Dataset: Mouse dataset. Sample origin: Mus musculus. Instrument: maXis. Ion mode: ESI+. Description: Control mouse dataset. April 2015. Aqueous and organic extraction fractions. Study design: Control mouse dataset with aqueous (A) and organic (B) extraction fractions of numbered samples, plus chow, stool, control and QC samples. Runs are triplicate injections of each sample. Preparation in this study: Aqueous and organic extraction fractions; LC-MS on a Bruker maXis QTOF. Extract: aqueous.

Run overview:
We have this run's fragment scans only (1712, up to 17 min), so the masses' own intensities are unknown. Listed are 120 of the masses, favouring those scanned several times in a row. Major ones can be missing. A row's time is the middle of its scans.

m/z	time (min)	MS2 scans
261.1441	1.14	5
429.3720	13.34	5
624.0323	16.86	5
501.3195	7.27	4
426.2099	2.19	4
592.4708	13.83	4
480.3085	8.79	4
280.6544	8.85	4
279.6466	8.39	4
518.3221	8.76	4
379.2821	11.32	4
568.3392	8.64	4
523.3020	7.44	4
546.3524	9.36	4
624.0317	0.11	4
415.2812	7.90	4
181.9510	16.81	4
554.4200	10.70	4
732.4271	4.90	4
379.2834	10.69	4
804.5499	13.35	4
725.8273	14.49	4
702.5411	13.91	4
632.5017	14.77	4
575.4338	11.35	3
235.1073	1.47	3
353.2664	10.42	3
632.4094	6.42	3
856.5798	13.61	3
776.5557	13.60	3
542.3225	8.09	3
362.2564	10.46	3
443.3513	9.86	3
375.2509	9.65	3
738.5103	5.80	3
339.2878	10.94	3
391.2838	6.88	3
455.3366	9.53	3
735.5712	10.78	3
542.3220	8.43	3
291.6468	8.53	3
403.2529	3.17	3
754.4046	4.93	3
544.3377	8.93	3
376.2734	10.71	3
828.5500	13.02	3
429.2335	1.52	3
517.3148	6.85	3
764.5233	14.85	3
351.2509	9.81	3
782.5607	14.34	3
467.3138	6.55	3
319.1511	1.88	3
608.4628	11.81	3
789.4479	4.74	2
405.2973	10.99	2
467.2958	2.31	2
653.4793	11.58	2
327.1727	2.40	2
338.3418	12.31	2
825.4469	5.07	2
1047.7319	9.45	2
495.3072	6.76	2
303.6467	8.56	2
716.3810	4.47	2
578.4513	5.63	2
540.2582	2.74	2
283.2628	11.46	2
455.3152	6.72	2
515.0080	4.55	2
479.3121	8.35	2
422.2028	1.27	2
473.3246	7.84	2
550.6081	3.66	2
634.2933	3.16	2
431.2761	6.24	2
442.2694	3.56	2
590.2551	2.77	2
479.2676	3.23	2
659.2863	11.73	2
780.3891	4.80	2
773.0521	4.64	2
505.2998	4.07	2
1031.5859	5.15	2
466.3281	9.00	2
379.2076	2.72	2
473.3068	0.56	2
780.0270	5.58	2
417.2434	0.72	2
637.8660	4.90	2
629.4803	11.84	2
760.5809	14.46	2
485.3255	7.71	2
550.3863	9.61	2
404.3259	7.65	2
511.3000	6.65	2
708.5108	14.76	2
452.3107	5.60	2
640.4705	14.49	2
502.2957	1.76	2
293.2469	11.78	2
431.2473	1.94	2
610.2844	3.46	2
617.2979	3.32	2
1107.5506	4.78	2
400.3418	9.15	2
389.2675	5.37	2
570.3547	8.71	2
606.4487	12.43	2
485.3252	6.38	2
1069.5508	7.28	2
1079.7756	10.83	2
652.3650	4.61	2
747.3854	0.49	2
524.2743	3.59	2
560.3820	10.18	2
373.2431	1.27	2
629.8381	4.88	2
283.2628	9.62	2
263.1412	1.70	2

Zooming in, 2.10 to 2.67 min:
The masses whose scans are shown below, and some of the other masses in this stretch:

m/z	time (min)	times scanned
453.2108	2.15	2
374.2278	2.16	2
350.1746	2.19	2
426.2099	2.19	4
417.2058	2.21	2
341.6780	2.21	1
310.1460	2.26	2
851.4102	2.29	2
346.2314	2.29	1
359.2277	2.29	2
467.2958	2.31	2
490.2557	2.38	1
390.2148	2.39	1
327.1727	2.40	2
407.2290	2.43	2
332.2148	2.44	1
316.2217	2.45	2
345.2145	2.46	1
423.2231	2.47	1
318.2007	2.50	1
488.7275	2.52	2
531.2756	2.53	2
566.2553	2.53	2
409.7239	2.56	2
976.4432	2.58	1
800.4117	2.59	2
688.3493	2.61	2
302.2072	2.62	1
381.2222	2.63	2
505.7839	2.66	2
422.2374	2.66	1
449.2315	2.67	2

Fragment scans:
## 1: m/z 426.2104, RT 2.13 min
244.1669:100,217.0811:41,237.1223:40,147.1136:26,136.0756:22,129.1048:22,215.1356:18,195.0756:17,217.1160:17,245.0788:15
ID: Not annotated.

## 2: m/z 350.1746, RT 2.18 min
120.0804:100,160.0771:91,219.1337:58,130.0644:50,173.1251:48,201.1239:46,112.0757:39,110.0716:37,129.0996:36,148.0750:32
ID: Low-mass fragments fit 130.0644 C9H8N+, 120.0804 C8H10N+. Commonly read as 130.0644 (indole methylene), 120.0804 (phenylalanine immonium), though other structures fit.

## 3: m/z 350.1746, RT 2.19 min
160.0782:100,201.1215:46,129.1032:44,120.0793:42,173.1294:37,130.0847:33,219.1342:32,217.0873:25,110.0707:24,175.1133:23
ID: Low-mass fragments fit 129.1032 C6H13N2O+.

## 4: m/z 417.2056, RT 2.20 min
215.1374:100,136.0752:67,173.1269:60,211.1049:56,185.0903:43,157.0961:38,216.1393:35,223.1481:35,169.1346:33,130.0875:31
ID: Low-mass fragments fit 169.1346 C9H17N2O+.

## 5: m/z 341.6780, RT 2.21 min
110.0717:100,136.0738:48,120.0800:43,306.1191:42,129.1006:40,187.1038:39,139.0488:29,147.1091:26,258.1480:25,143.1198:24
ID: Unknown.

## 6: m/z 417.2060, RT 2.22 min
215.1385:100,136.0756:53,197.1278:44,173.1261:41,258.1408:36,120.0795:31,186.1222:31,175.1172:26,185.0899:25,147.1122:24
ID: Low-mass fragments fit 147.1122 C6H15N2O2+.

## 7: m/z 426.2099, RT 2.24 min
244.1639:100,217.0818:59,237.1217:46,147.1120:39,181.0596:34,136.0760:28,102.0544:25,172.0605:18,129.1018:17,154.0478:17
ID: Low-mass fragments fit 147.1120 C6H15N2O2+, 102.0544 C4H8NO2+.

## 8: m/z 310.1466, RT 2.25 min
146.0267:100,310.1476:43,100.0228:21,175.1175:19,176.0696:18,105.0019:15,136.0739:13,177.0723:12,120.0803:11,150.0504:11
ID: Low-mass fragments fit 120.0803 C8H10N+.

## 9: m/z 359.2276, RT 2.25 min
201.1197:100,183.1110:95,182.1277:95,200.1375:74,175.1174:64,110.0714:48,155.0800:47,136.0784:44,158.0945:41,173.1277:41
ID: Ion formula probably C16H31N4O5+. The call may need more than this one scan.

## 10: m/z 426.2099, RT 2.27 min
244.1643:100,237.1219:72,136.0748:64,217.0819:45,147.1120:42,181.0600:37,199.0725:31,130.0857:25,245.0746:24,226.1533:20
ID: Low-mass fragments fit 147.1120 C6H15N2O2+.

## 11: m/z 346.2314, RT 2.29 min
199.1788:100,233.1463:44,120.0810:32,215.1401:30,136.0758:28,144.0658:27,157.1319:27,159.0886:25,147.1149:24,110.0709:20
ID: Low-mass fragments fit 144.0658 C6H10NO3+, 120.0810 C8H10N+. Commonly read as 120.0810 (phenylalanine immonium), though other structures fit.

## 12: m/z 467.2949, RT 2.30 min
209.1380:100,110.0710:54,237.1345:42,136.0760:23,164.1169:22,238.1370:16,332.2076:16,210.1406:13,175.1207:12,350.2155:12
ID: Not annotated.

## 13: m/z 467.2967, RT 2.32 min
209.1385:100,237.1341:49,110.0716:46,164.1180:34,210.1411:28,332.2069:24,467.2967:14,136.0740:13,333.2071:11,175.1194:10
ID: Ion formula probably C22H39N6O5+.
Annotated peaks: m/z 467.2967 precursor; m/z 332.2069 C17H26N5O2+; m/z 237.1341 C11H17N4O2+; m/z 175.1194 C6H15N4O2+; m/z 164.1180 C9H14N3+; m/z 110.0716 C5H8N3+

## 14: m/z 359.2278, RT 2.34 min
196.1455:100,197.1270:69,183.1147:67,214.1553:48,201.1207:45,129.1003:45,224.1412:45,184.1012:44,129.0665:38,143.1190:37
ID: Not annotated.

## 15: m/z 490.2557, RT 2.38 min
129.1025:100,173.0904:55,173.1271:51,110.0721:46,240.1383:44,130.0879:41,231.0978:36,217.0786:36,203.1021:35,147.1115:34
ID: Low-mass fragments fit 147.1115 C6H15N2O2+.

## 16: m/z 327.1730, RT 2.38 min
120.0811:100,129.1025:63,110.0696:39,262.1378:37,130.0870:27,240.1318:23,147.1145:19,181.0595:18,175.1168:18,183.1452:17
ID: Low-mass fragments fit 130.0870 C6H12NO2+, 120.0811 C8H10N+. Commonly read as 120.0811 (phenylalanine immonium), though other structures fit.

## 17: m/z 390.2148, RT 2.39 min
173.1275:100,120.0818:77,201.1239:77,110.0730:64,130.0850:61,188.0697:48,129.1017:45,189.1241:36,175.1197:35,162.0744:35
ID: Low-mass fragments fit 120.0818 C8H10N+. Commonly read as 120.0818 (phenylalanine immonium), though other structures fit.

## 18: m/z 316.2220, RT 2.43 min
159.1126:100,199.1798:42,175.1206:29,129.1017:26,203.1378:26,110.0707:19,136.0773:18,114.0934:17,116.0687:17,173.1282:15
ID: Low-mass fragments fit 110.0707 C5H8N3+. Commonly read as 110.0707 (histidine immonium), though other structures fit. Formula candidates: C15H30N3O4+ 0.23.

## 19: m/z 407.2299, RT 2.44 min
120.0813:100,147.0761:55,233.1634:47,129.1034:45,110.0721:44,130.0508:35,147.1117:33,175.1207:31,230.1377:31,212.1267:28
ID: Low-mass fragments fit 147.1117 C6H15N2O2+, 120.0813 C8H10N+. Commonly read as 120.0813 (phenylalanine immonium), though other structures fit.

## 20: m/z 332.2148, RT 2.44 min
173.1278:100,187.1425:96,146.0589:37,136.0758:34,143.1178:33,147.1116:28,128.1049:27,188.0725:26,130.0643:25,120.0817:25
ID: Ion formula probably C15H30N3O5+. This scan alone may not settle the call.
Possible structures for C15H29N3O5 [M+H]+ (probability): 0.08 Thr-Val-Ile, CCC(C)C(NC(=O)C(NC(=O)C(N)C(C)O)C(C)C)C(=O)O; 0.08 Thr-Val-Leu, CC(C)CC(NC(=O)C(NC(=O)C(N)C(C)O)C(C)C)C(=O)O; 0.84 something else
Annotated peaks: m/z 187.1425 C9H19N2O2+; m/z 173.1278 C8H17N2O2+; m/z 147.1116 C6H15N2O2+; m/z 146.0589 C9H8NO+; m/z 143.1178 C7H15N2O+; m/z 136.0758 C8H10NO+; m/z 130.0643 C9H8N+; m/z 120.0817 C8H10N+

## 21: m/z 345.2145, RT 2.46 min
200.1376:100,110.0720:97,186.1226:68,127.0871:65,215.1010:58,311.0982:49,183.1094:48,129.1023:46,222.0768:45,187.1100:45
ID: Low-mass fragments fit 127.0871 C6H11N2O+.

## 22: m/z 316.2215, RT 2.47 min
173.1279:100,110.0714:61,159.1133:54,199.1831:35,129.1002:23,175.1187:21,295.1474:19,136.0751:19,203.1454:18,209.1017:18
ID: Ion formula probably C15H30N3O4+. The call may need more than this one scan.

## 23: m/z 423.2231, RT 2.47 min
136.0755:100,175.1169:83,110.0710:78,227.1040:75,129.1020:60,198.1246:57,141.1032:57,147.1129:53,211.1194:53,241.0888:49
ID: Ion formula probably C20H31N4O6+.
Annotated peaks: m/z 227.1040 C10H15N2O4+; m/z 211.1194 C9H15N4O2+; m/z 147.1129 C6H15N2O2+; m/z 141.1032 C7H13N2O+; m/z 136.0755 C8H10NO+; m/z 129.1020 C6H13N2O+; m/z 110.0710 C5H8N3+

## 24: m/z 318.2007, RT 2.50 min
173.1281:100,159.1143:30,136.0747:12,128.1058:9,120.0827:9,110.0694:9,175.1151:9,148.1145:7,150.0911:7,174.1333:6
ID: Ion formula probably C14H28N3O5+.
Possible structures for C14H27N3O5 [M+H]+ (probability): 0.23 Ser-Leu-Val, CC(C)CC(NC(=O)C(N)CO)C(=O)NC(C(=O)O)C(C)C; 0.77 something else
Annotated peaks: m/z 173.1281 C8H17N2O2+; m/z 150.0911 C9H12NO+; m/z 136.0747 C8H10NO+; m/z 128.1058 C7H14NO+

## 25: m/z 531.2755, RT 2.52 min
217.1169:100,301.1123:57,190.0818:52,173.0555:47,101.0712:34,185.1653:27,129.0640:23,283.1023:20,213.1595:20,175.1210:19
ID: Low-mass fragments fit 101.0712 C4H9N2O+.

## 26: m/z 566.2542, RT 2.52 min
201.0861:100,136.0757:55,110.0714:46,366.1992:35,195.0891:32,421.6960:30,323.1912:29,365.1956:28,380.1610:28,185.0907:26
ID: No annotation.

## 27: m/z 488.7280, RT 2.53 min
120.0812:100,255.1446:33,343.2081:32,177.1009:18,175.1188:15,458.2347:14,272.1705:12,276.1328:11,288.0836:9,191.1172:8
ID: Low-mass fragments fit 120.0812 C8H10N+. Commonly read as 120.0812 (phenylalanine immonium), though other structures fit.

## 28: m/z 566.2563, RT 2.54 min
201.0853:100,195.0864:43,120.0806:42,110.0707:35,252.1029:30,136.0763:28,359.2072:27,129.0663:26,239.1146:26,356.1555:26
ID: Low-mass fragments fit 136.0763 C8H10NO+, 120.0806 C8H10N+. Commonly read as 136.0763 (tyrosine immonium), 120.0806 (phenylalanine immonium), though other structures fit.

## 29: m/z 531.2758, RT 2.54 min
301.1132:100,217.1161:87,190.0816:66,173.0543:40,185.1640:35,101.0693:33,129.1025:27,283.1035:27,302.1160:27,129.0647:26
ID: Low-mass fragments fit 173.0543 C6H9N2O4+.

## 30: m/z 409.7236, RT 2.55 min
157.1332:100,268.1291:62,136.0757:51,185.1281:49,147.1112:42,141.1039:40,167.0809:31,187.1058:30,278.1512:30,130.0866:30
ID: Low-mass fragments fit 130.0866 C6H12NO2+.

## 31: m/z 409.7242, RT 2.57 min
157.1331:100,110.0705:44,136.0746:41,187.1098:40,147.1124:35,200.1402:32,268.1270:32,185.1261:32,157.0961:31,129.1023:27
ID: Low-mass fragments fit 147.1124 C6H15N2O2+.

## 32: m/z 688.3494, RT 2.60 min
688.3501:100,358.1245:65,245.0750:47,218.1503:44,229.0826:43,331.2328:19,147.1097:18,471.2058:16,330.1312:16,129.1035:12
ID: No confident match or formula.

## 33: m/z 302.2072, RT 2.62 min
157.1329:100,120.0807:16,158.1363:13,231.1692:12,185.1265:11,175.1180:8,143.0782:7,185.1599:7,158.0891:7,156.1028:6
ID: Ion C14H28N3O4+, likely [M+H]+ of C14H27N3O4; structure open.
Possible structures for C14H27N3O4 [M+H]+ (probability): 0.23 Ala-Ile-Val, CCC(C)C(NC(=O)C(C)N)C(=O)NC(C(=O)O)C(C)C; 0.17 Ala-Leu-Val, CC(C)CC(NC(=O)C(C)N)C(=O)NC(C(=O)O)C(C)C; 0.14 Leu-Ala-Val, CC(C)CC(N)C(=O)NC(C)C(=O)NC(C(=O)O)C(C)C; 0.03 Ile-Ala-Val, CCC(C)C(N)C(=O)NC(C)C(=O)NC(C(=O)O)C(C)C; 0.43 something else
Annotated peaks: m/z 231.1692 C11H23N2O3+; m/z 157.1329 C8H17N2O+; m/z 156.1028 C8H14NO2+; m/z 120.0807 C8H10N+

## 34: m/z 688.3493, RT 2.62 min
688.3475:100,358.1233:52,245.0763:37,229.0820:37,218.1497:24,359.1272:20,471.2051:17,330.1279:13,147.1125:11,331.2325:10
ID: No annotation.

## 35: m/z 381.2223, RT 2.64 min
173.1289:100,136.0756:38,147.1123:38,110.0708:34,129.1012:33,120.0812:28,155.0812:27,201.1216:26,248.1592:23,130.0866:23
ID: Low-mass fragments fit 147.1123 C6H15N2O2+, 120.0812 C8H10N+. Commonly read as 120.0812 (phenylalanine immonium), though other structures fit.

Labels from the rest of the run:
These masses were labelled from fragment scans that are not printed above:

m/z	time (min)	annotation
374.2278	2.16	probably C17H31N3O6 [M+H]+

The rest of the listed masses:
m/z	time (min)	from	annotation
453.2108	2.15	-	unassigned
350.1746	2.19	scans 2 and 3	unassigned
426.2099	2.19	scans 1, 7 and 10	unassigned
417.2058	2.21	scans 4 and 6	unassigned
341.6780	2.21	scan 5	unassigned
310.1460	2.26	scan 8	unassigned
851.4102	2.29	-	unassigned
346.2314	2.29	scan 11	unassigned
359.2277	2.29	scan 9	tentatively C16H31N4O5+
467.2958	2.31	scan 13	tentatively C22H39N6O5+
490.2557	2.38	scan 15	unassigned
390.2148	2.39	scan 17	unassigned
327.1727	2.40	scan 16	unassigned
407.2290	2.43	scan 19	unassigned
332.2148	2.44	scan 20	tentatively C15H30N3O5+
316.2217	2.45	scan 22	tentatively C15H30N3O4+
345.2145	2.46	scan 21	unassigned
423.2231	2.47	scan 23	tentatively C20H31N4O6+
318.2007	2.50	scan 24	tentatively C14H28N3O5+
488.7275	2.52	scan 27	unassigned
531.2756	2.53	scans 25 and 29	unassigned
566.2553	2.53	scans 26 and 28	unassigned
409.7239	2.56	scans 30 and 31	unassigned
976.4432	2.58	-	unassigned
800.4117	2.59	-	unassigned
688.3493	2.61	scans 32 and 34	unassigned
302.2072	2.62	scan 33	probably C14H27N3O4 [M+H]+
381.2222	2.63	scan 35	unassigned
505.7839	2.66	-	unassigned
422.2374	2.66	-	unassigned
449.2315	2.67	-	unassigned